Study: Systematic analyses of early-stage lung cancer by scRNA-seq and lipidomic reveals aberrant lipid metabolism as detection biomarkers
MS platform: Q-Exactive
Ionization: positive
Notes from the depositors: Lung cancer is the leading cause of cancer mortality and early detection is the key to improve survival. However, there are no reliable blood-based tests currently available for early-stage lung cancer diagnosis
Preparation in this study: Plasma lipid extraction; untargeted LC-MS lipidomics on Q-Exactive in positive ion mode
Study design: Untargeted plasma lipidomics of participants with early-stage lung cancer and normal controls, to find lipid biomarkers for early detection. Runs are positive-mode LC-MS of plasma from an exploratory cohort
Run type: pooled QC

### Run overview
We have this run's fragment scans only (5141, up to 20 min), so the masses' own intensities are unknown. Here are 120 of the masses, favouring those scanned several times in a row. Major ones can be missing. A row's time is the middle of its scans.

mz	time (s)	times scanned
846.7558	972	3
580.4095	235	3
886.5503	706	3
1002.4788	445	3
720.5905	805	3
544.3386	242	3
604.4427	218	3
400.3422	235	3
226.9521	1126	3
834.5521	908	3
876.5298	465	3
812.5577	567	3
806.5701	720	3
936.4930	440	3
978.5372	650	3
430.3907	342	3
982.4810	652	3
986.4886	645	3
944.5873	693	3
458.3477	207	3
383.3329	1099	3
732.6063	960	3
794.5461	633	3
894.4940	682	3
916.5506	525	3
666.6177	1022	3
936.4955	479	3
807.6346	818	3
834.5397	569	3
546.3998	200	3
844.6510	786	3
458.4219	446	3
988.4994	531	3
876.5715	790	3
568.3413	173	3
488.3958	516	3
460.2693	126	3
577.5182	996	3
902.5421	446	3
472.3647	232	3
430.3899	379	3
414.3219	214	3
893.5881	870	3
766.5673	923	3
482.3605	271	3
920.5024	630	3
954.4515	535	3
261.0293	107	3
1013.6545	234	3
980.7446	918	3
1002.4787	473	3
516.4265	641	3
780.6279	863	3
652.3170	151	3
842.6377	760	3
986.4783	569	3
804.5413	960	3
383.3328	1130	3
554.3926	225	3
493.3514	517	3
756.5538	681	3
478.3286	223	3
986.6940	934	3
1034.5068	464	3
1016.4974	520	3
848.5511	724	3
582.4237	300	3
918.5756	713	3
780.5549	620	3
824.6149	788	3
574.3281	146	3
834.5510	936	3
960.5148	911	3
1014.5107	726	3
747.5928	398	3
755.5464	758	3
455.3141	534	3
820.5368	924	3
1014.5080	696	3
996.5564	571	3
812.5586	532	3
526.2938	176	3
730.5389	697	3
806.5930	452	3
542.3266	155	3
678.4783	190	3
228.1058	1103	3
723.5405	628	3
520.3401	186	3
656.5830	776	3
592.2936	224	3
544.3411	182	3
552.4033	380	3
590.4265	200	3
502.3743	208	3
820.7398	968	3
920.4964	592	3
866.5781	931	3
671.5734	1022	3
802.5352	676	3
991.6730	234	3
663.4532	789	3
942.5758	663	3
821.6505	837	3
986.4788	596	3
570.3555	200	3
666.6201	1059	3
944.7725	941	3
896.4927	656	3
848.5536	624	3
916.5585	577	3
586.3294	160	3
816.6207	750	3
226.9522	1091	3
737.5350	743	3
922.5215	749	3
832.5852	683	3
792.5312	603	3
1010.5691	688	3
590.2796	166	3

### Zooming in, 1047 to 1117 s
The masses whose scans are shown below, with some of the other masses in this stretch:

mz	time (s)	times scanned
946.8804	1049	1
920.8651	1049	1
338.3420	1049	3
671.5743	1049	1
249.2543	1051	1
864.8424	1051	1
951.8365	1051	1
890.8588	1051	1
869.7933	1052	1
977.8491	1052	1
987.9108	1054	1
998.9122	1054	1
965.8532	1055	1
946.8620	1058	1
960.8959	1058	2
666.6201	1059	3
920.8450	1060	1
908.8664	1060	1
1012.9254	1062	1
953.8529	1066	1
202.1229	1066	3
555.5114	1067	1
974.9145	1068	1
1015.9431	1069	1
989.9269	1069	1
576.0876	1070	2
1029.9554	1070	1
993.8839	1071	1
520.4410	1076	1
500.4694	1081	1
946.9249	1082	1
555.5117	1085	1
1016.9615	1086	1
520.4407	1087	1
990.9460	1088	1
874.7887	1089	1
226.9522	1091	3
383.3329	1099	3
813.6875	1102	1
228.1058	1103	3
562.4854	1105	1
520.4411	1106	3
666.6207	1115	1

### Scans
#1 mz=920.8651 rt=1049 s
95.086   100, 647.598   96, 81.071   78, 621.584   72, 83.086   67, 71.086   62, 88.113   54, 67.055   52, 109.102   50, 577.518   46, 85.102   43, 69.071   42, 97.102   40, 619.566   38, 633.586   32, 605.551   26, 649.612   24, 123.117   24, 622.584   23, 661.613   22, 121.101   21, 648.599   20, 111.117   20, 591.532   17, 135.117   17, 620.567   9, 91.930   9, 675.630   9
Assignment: The ion is C58H114NO6+. Confidence 0.99. Likely class: Glycerolipids.

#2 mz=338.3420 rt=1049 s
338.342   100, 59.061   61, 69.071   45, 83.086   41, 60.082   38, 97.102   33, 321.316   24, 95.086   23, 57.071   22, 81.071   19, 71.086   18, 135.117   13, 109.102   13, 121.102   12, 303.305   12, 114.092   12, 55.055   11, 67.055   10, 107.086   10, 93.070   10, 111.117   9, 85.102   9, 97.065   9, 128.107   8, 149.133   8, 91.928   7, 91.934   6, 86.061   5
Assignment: Precursor loses NH3 to 321.316, H2O + NH3 to 303.305. C22H44NO+; most likely C22H43NO as [M+H]+. No structure assigned. Confidence 0.81.

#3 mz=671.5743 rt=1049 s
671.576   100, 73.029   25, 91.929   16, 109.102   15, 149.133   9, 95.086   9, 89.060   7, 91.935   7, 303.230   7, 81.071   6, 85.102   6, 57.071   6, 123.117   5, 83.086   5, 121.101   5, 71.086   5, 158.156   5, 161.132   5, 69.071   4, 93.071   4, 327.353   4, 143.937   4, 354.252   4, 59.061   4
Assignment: A weak lead: CE 18:2, C45H76O2, [M+Na]+. This scan alone may not settle the call. Confidence 0.63.

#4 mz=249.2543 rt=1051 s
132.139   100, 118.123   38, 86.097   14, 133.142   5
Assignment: By mass alone: 132.139 C7H18NO+, 118.123 C6H16NO+.

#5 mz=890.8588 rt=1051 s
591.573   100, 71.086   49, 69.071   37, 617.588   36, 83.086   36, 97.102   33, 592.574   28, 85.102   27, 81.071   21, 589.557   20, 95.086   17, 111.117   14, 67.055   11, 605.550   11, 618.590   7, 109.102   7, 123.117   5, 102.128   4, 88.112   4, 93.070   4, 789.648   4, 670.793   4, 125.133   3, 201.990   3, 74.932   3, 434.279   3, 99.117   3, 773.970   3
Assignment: Fragments: 617.588 C41H77O3+, 591.573 C39H75O3+, 97.102 C7H13+, 83.086 C6H11+, 71.086 C5H11+, 69.071 C5H9+. Tentative composition C57H112NO5+.

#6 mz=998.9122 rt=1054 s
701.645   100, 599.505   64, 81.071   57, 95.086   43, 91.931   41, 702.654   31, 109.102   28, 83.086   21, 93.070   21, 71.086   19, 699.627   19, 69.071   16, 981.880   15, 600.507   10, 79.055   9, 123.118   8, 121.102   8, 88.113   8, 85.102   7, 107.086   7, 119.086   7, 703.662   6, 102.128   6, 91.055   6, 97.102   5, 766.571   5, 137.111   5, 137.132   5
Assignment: Lipid: TG 61:4 (C64H116O6, [M+NH4]+).

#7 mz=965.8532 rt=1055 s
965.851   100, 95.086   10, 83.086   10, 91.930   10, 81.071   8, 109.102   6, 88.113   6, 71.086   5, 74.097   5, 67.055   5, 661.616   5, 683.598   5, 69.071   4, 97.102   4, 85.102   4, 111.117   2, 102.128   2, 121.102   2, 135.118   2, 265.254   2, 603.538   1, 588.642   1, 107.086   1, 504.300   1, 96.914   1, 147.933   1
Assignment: Tentative composition C61H114NaO6+.

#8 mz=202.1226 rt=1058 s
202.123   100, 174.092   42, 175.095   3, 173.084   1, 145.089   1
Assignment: Precursor loses C2H4 to 174.092. Tentatively 6-ethoxy-2,4-dimethylquinoline, CCOc1ccc2nc(C)cc(C)c2c1 (C13H15NO, [M+H]+). Confidence 0.66.
Chance of each structure for C13H15NO [M+H]+: 0.66 6-ethoxy-2,4-dimethylquinoline, CCOc1ccc2nc(C)cc(C)c2c1; 0.34 other

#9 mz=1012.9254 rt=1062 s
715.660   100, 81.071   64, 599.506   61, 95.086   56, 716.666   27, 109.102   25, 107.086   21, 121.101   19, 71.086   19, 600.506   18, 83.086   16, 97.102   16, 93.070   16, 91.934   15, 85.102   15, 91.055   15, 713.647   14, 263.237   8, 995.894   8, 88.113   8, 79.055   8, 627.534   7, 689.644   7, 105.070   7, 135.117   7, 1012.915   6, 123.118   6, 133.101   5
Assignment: triacylglycerol; TG 62:4; C65H118O6; [M+NH4]+. Only the total of carbons and double bonds is known.

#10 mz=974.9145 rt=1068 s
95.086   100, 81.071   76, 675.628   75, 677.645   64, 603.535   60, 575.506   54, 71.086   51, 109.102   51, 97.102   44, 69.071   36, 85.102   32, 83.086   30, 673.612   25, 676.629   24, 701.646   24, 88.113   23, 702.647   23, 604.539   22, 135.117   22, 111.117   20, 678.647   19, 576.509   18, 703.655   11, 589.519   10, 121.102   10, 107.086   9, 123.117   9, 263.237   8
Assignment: Fragments: 677.645 C44H85O4+, 675.628 C44H83O4+, 603.535 C39H71O4+, 575.506 C37H67O4+, 95.086 C7H11+, 81.071 C6H9+. The ion is C62H120NO6+. Confidence 0.99. Likely class: Glycerolipids.

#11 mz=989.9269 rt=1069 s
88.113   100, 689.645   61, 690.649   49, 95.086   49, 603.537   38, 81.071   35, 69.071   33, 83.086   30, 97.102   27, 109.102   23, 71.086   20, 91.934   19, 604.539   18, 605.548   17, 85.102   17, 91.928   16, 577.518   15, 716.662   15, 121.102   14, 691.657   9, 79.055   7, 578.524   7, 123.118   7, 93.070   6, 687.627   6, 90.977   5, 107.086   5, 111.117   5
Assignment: The ion is C63H122NO6+. What was isolated is the M+1 isotope of that ion. Confidence 0.96.

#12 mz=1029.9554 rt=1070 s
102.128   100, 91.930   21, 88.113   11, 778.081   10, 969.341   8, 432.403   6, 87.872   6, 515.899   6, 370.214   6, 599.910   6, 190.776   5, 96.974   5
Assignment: The ion is C65H125N2O6+. Another ion of the same compound would help confirm this. Confidence 0.95.

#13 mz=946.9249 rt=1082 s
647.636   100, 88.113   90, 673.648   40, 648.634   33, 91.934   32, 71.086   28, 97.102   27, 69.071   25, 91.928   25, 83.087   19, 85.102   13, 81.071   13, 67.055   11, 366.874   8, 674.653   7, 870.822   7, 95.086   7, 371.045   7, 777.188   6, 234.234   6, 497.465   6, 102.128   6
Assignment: By mass alone: 97.102 C7H13+, 88.113 C5H14N+, 83.087 C6H11+, 71.086 C5H11+, 69.071 C5H9+.

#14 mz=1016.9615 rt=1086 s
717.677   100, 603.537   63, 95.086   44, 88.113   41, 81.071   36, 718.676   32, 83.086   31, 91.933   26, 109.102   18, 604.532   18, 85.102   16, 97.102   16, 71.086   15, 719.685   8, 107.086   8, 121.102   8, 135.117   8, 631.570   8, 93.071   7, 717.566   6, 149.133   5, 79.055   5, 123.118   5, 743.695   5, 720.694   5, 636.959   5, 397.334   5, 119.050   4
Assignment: The ion is C65H126NO6+. Confidence 0.94. Likely class: Glycerolipids.

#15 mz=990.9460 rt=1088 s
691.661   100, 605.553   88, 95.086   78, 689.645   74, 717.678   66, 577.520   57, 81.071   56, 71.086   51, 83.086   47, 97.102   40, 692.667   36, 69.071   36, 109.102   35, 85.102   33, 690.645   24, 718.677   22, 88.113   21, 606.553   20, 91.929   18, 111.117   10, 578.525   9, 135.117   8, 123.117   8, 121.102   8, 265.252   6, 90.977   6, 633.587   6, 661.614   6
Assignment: The ion is C63H124NO6+. Confidence 0.99. Likely class: Glycerolipids.

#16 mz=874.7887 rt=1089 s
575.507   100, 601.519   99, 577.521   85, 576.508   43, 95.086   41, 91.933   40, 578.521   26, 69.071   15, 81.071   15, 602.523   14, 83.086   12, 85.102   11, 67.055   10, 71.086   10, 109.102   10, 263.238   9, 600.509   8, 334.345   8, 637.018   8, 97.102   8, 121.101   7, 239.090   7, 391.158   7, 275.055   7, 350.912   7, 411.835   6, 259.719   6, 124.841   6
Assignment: The ion is C55H104NO6+. Confidence 0.98. Likely class: Glycerolipids.

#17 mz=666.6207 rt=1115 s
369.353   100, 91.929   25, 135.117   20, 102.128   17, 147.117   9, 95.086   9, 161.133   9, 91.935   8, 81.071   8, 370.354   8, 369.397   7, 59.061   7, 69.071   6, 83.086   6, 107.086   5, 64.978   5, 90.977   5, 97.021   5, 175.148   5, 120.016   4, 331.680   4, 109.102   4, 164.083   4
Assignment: The ion is C45H80NO2+. Confidence 0.93.

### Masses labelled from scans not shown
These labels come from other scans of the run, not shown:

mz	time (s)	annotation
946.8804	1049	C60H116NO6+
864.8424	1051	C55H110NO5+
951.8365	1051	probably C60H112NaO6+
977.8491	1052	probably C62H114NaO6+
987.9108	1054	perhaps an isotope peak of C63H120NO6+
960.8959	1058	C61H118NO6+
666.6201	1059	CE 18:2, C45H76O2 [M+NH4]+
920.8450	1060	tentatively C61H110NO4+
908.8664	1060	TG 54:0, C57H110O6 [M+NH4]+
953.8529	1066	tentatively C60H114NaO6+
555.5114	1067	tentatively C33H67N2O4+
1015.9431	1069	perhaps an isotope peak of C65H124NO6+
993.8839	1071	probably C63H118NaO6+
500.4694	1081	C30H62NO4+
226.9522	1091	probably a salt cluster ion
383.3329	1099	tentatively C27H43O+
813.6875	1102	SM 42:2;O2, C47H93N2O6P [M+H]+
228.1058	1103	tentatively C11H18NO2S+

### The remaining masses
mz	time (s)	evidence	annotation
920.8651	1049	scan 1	C58H114NO6+
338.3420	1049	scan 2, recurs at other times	probably C22H43NO [M+H]+ (perhaps background, or a peak's tail)
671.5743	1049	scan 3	tentatively CE 18:2, C45H76O2 [M+Na]+
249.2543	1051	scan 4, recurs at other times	not assigned (perhaps background, or a peak's tail)
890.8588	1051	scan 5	tentatively C57H112NO5+
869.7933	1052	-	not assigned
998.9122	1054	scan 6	TG 61:4, C64H116O6 [M+NH4]+
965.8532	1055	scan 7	tentatively C61H114NaO6+
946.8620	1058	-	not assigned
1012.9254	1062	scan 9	TG 62:4, C65H118O6 [M+NH4]+
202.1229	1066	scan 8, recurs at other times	tentatively 6-ethoxy-2,4-dimethylquinoline, C13H15NO [M+H]+ (perhaps background, or a peak's tail)
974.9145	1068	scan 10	C62H120NO6+
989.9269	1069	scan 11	perhaps an isotope peak of C63H122NO6+
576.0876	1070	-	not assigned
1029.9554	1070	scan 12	probably C65H125N2O6+
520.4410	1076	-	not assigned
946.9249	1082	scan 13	not assigned
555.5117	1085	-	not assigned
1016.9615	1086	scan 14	C65H126NO6+
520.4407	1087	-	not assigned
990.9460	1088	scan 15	C63H124NO6+
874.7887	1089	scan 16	C55H104NO6+
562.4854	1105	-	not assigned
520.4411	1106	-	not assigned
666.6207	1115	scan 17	C45H80NO2+